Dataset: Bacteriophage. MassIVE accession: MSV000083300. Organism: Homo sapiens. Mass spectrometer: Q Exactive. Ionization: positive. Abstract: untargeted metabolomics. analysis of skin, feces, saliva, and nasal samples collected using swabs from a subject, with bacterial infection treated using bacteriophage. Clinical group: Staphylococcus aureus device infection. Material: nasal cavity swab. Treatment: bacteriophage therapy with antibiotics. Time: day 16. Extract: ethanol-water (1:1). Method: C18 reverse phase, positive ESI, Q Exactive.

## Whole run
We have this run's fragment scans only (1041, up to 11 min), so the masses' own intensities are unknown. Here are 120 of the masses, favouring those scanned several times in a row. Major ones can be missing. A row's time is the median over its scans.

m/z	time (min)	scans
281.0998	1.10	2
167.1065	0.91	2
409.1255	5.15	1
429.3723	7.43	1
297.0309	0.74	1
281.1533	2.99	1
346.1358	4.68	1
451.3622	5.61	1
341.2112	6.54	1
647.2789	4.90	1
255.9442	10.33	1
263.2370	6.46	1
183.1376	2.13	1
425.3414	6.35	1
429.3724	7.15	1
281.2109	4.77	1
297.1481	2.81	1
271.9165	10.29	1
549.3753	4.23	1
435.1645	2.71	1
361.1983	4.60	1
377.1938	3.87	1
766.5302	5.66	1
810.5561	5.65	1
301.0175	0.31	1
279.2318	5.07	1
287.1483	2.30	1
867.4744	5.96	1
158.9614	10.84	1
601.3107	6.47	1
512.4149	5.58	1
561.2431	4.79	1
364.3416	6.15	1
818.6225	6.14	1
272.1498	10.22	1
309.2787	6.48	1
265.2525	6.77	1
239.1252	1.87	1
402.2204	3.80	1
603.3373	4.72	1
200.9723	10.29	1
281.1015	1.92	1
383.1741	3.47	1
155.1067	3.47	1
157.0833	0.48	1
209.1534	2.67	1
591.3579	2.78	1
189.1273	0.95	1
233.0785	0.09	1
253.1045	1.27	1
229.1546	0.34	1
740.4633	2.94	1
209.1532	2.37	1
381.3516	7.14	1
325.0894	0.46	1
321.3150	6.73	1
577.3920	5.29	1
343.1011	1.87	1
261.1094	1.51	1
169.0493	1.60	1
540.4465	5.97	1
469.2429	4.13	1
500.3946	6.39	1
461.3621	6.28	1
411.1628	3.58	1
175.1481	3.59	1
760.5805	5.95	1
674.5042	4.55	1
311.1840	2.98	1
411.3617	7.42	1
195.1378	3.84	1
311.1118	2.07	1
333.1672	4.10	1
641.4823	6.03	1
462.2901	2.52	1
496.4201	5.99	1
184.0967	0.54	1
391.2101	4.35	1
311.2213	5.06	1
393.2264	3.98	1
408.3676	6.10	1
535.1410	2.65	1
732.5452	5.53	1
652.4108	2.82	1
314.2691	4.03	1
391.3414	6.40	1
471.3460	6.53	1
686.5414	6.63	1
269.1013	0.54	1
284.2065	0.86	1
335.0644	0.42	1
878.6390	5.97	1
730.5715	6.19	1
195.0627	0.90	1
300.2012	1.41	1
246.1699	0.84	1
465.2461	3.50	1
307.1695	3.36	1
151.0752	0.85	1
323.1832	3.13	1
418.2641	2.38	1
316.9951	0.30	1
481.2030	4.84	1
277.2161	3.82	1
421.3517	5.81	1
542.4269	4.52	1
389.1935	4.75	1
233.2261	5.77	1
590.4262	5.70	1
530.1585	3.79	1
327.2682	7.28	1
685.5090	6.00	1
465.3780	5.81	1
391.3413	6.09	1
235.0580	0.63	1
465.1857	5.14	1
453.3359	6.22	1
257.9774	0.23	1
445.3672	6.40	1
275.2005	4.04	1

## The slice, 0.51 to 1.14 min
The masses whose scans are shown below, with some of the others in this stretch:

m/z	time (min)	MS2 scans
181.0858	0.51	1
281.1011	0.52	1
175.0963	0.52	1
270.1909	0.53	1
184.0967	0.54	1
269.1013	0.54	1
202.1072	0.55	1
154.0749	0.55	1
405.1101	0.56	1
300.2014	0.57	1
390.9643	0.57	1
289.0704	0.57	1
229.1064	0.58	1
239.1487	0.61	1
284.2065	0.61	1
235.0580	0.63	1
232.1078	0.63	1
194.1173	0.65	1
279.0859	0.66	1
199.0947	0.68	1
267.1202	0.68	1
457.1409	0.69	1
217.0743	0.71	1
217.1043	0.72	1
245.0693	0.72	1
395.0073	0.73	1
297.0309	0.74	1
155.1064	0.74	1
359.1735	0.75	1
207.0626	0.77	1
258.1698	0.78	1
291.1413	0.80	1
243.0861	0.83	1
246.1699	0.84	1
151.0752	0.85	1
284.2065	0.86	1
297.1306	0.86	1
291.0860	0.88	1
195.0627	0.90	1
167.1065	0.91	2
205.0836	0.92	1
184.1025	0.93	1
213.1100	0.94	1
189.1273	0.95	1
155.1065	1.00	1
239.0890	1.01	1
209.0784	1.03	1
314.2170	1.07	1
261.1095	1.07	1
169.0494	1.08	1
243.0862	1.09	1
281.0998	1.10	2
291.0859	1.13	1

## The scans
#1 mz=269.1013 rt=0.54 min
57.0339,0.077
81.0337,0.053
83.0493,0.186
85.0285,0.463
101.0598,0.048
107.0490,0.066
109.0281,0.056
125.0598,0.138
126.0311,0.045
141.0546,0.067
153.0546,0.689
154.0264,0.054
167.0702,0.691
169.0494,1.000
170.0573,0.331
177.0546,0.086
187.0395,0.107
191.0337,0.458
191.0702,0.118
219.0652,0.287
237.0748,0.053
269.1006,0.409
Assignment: Ranked ion formulas (unconfirmed): C13H17O6+ 0.82. Top candidate: [M+H]+ of C13H16O6. If C13H17O6+: fragment formulas: 237.0748 C12H13O5+, 219.0652 C12H11O4+, 191.0702 C11H11O3+, 191.0337 C10H7O4+, 187.0395 C11H7O3+, 177.0546 C10H9O3+, 169.0494 C8H9O4+, 167.0702 C9H11O3+, 153.0546 C8H9O3+, 141.0546 C7H9O3+, 125.0598 C7H9O2+, 109.0281 C6H5O2+, 107.0490 C7H7O+, 101.0598 C5H9O2+, 85.0285 C4H5O2+, 83.0493 C5H7O+, 81.0337 C5H5O+, 57.0339 C3H5O+. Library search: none.

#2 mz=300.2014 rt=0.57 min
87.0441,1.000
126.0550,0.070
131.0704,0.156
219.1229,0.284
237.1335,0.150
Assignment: [M+NH4]+ of C12H26O7; best candidate, uncertain: Hexaethylene glycol, OCCOCCOCCOCCOCCOCCO. (p = 0.61).
Ranked candidates for C12H26O7 [M+NH4]+: 0.61 Hexaethylene glycol, OCCOCCOCCOCCOCCOCCO; 0.39 other
Fragment ions: 87.0441: C4H7O2+; 131.0704: C6H11O3+; 219.1229: C10H19O5+; 237.1335: C10H21O6+

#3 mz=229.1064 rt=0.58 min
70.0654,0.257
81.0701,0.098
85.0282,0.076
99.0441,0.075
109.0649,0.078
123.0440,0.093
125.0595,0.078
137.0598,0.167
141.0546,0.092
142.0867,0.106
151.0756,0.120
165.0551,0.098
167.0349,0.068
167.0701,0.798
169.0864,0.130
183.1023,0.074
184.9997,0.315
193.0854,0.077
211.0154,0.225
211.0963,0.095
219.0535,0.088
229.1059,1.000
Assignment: Losses from the precursor: H2O to 211.0963, C2H4O2 to 169.0864. Low-mass fragments fit 169.0864 C9H13O3+, 151.0756 C9H11O2+, 141.0546 C7H9O3+, 137.0598 C8H9O2+, 125.0595 C7H9O2+, 123.0440 C7H7O2+, 109.0649 C7H9O+, 99.0441 C5H7O2+, 85.0282 C4H5O2+, 81.0701 C6H9+, 70.0654 C4H8N+. Possible markers: 70.0654 (proline immonium). Formula: undetermined. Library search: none.

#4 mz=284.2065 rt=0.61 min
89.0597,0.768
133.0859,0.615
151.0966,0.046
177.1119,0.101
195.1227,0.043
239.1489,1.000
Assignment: [M+NH4]+ of C12H26O6; best candidate, uncertain: 3,6,9,12,15-Pentaoxaheptadecan-1-ol, CCOCCOCCOCCOCCOCCO. (p = 0.55).
Ranked candidates for C12H26O6 [M+NH4]+: 0.55 3,6,9,12,15-Pentaoxaheptadecan-1-ol, CCOCCOCCOCCOCCOCCO; 0.45 other
Fragment ions: 89.0597: C4H9O2+; 133.0859: C6H13O3+; 151.0966: C6H15O4+; 195.1227: C8H19O5+ (C4H11NO lost); 239.1489: C10H23O6+ (C2H7N lost)

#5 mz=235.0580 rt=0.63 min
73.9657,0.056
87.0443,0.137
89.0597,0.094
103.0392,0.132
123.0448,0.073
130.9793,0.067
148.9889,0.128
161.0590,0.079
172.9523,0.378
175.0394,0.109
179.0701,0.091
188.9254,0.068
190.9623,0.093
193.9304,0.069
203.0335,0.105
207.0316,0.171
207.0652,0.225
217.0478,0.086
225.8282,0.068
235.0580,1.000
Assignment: Losses from the precursor: H2O to 217.0478. Low-mass fragments fit 103.0392 C4H7O3+, 89.0597 C4H9O2+, 87.0443 C4H7O2+. Possible markers: 89.0597 (polyethylene glycol unit). Formula: undetermined. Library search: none.

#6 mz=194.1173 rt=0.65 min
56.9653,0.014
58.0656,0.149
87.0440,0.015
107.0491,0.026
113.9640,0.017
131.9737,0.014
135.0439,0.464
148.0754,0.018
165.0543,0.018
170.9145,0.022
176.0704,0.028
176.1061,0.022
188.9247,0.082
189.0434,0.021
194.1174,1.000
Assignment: [M]+ of C11H16NO2; best candidate, uncertain: (4-carboxyphenyl)methyl-trimethylazanium, C[N+](C)(C)Cc1ccc(C(=O)O)cc1. This scan alone may not settle the call. (p = 0.62).
Ranked candidates for C11H16NO2 [M]+: 0.62 (4-carboxyphenyl)methyl-trimethylazanium, C[N+](C)(C)Cc1ccc(C(=O)O)cc1; 0.03 (3-carboxyphenyl)methyl-trimethylazanium, C[N+](C)(C)Cc1cccc(C(=O)O)c1; 0.35 other
Fragment ions: 58.0656: C3H8N+; 107.0491: C7H7O+ (C4H9NO lost); 135.0439: C8H7O2+ (C3H9N lost); 176.1061: C11H14NO+ (H2O lost); 194.1174: C11H16NO2+ precursor

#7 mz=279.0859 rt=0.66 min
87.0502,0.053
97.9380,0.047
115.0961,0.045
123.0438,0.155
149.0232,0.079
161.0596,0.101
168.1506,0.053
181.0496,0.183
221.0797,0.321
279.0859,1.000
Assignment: Tentative composition C14H15O6+. This ion alone may not settle the call.

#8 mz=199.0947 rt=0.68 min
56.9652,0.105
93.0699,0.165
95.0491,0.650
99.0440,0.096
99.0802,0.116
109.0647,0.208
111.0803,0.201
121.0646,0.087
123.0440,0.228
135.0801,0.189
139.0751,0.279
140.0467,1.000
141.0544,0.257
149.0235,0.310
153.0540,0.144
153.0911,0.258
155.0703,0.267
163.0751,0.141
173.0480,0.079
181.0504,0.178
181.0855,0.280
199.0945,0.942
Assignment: Tentative composition C8H16NaO4+. This ion alone may not settle the call.

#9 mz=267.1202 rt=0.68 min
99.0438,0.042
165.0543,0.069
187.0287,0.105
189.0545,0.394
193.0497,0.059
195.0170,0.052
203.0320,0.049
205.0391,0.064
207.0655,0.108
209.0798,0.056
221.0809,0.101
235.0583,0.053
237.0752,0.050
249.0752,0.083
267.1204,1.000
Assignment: Tentative composition C12H20NaO5+. This scan alone may not settle the call.

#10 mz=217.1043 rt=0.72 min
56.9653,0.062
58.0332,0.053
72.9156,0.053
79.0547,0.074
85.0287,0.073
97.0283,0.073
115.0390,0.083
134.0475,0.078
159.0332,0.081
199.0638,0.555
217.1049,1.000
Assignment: Low-mass fragments fit 79.0547 C6H7+. Formula: undetermined. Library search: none.

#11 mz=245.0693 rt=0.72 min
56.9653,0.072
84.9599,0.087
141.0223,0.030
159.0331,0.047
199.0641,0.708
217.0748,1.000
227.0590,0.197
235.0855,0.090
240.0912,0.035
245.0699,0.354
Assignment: Reads as metal adduct ion. (p = 0.85)

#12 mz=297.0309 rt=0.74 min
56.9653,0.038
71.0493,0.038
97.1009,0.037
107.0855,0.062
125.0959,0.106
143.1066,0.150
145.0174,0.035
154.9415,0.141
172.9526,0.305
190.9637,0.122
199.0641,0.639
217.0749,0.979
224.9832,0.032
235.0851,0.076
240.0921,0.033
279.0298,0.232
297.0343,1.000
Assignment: Losses from the precursor: SO3 to 217.0749. Formula: undetermined. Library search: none.

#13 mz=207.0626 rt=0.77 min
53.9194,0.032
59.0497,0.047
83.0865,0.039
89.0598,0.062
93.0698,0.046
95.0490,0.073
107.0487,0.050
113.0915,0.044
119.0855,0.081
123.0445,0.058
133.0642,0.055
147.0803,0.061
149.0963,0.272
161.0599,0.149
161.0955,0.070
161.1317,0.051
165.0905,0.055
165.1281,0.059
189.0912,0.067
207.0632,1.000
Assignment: Ion formula C9H12NaO4+; adduct and structure open. This ion alone may not settle the call.

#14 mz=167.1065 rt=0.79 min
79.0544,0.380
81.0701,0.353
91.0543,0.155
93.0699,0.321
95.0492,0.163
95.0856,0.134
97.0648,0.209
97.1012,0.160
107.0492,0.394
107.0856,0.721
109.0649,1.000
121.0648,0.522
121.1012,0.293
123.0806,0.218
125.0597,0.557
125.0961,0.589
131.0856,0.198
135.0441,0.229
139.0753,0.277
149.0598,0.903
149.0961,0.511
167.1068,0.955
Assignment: C10H15O2+; most likely C10H14O2 as [M+H]+. No structure assigned. (p = 0.84).
Fragment ions: 79.0544: C6H7+ (C4H8O2 lost); 81.0701: C6H9+ (C4H6O2 lost); 91.0543: C7H7+ (C3H8O2 lost); 93.0699: C7H9+ (C3H6O2 lost); 95.0492: C6H7O+ (C4H8O lost); 95.0856: C7H11+ (C3H4O2 lost); 97.0648: C6H9O+ (C4H6O lost); 97.1012: C7H13+ (C3H2O2 lost); 107.0492: C7H7O+ (C3H8O lost); 107.0856: C8H11+ (C2H4O2 lost); 109.0649: C7H9O+ (C3H6O lost); 121.0648: C8H9O+ (C2H6O lost); 121.1012: C9H13+ (CH2O2 lost); 123.0806: C8H11O+ (C2H4O lost); 125.0597: C7H9O2+ (C3H6 lost); 125.0961: C8H13O+ (C2H2O lost); 131.0856: C10H11+ (2 H2O lost); 139.0753: C8H11O2+ (C2H4 lost); 149.0961: C10H13O+ (H2O lost); 167.1068: C10H15O2+ precursor

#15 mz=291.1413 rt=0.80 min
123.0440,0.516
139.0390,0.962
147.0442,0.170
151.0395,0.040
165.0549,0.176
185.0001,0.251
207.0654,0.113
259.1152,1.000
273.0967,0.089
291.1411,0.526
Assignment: Losses from the precursor: CH4O to 259.1152. Low-mass fragments fit 123.0440 C7H7O2+. Ranked ion formulas (unconfirmed): C11H24NaO7+ 0.47. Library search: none.

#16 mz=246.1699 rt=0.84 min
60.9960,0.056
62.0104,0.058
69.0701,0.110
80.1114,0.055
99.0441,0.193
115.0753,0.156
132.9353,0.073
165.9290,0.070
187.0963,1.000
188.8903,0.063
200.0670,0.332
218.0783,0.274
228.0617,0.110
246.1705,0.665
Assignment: Ion formula C12H24NO4+; adduct and structure open. This scan alone may not settle the call. (p = 0.97).
Fragment ions: 69.0701: C5H9+; 99.0441: C5H7O2+; 115.0753: C6H11O2+; 187.0963: C9H15O4+ (C3H9N lost); 246.1705: C12H24NO4+ precursor

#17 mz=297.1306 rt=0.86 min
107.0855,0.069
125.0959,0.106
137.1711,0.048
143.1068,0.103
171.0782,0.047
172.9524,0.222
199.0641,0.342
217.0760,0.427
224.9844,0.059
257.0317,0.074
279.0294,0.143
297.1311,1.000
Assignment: Low-mass fragments fit 143.1068 C8H15O2+, 125.0959 C8H13O+, 107.0855 C8H11+. Formula: undetermined. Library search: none.

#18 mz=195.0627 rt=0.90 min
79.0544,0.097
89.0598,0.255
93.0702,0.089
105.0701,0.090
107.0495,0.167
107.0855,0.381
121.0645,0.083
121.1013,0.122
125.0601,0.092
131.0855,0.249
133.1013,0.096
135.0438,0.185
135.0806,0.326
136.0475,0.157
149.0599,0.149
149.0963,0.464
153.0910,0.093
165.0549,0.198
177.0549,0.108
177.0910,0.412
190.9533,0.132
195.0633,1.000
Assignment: Tentative composition C8H12NaO4+.

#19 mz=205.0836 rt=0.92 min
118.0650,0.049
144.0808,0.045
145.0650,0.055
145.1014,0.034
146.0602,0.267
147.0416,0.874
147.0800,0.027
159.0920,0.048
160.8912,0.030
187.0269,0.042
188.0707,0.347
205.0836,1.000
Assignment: Tentative composition C10H14NaO3+. This scan alone may not settle the call. (p = 0.79).
Fragment ions: 145.0650: C10H9O+; 147.0416: C7H8NaO2+ (C3H6O lost); 205.0836: C10H14NaO3+ precursor

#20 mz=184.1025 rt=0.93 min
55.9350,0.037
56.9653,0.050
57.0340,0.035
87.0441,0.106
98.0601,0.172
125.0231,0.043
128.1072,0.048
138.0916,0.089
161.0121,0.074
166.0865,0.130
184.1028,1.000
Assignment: Formula: undetermined. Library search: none.

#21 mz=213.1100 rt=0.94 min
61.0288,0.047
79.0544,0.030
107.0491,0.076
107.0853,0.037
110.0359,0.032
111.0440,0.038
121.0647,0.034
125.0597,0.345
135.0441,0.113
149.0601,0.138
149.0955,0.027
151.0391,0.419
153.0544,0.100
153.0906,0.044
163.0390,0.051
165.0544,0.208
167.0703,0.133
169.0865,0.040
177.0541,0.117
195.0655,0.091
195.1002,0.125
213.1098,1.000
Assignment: Tentative composition C9H18NaO4+. This spectrum alone may not be enough to confirm it.

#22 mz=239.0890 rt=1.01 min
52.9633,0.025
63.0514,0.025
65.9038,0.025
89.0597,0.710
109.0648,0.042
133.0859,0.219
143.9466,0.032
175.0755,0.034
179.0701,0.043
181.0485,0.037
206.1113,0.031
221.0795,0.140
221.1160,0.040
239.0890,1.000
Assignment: C10H16NaO5+; most likely C10H16O5 as [M+Na]+. No structure assigned. This scan alone may not settle the call. (p = 0.87).
Fragment ions: 89.0597: C4H9O2+; 109.0648: C7H9O+; 133.0859: C6H13O3+; 179.0701: C10H11O3+; 239.0890: C10H16NaO5+ precursor

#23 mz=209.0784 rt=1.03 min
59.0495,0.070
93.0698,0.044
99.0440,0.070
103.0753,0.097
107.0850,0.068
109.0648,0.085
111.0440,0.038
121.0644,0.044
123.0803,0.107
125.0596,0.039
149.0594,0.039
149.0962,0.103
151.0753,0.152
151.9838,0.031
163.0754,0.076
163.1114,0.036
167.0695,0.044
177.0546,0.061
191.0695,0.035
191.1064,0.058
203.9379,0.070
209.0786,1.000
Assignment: Tentative composition C9H14NaO4+. (p = 0.77).
Fragment ions: 59.0495: C3H7O+; 93.0698: C7H9+; 99.0440: C5H7O2+; 103.0753: C5H11O2+; 107.0850: C8H11+; 109.0648: C7H9O+; 111.0440: C6H7O2+ (C3H7NaO2 lost); 121.0644: C8H9O+; 123.0803: C8H11O+ (CH3NaO3 lost); 125.0596: C7H9O2+ (C2H5NaO2 lost); 149.0594: C9H9O2+; 151.0753: C9H11O2+; 167.0695: C9H11O3+; 209.0786: C9H14NaO4+ precursor

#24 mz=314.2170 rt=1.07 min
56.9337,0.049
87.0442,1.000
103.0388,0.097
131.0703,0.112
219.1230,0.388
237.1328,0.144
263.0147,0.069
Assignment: Low-mass fragments fit 103.0388 C4H7O3+, 87.0442 C4H7O2+. Formula: undetermined. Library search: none.

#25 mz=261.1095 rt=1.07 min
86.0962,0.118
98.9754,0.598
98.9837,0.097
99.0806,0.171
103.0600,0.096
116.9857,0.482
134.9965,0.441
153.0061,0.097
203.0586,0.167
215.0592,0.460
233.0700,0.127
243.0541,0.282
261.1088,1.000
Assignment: Low-mass fragments fit 99.0806 C6H11O+, 86.0962 C5H12N+. Possible markers: 86.0962 (leucine or isoleucine immonium). Formula: undetermined. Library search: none.

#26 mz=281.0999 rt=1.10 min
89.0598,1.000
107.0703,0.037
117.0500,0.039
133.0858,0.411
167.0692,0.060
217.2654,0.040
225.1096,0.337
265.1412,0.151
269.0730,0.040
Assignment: Low-mass fragments fit 133.0858 C6H13O3+, 89.0598 C4H9O2+. Possible markers: 133.0858 (polyethylene glycol unit), 89.0598 (polyethylene glycol unit). Formula: undetermined. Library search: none.

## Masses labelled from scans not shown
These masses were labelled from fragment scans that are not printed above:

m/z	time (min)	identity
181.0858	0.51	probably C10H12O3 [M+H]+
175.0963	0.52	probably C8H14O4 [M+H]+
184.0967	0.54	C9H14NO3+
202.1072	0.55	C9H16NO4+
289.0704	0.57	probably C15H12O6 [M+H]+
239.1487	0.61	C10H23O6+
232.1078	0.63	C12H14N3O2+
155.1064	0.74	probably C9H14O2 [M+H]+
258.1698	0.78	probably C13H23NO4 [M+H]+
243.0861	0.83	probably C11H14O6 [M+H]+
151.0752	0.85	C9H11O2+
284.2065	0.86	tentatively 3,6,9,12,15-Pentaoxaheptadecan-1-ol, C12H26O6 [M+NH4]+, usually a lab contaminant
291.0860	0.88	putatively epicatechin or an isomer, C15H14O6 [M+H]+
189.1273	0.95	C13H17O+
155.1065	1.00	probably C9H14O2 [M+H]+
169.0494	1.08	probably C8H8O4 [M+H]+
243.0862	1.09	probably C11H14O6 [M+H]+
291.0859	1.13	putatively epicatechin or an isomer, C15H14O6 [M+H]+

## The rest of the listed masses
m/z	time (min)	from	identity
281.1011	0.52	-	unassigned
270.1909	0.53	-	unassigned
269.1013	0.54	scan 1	unassigned
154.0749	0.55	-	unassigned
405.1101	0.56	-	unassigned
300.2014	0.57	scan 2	tentatively Hexaethylene glycol, C12H26O7 [M+NH4]+, usually a lab contaminant
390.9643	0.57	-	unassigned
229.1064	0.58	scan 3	unassigned
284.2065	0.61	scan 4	tentatively 3,6,9,12,15-Pentaoxaheptadecan-1-ol, C12H26O6 [M+NH4]+, usually a lab contaminant
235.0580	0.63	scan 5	unassigned
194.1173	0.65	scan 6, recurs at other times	tentatively (4-carboxyphenyl)methyl-trimethylazanium, C11H16NO2 [M]+, usually a lab contaminant (perhaps background, or a peak's tail)
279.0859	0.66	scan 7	tentatively C14H15O6+
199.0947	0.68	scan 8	tentatively C8H16NaO4+
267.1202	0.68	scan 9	tentatively C12H20NaO5+
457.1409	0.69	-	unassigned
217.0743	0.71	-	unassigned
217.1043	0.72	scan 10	unassigned
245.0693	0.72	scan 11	probably a metal adduct ion
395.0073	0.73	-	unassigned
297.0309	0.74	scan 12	unassigned
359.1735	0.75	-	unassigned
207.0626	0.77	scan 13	probably C9H12NaO4+
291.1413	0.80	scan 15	unassigned
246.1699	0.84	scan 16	probably C12H24NO4+
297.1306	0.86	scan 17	unassigned
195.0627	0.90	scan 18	tentatively C8H12NaO4+
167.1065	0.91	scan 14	probably C10H14O2 [M+H]+
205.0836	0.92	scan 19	tentatively C10H14NaO3+
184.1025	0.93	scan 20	unassigned
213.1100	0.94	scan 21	tentatively C9H18NaO4+
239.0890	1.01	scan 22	probably C10H16O5 [M+Na]+
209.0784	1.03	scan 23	tentatively C9H14NaO4+
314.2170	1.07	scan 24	unassigned
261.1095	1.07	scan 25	unassigned
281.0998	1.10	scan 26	unassigned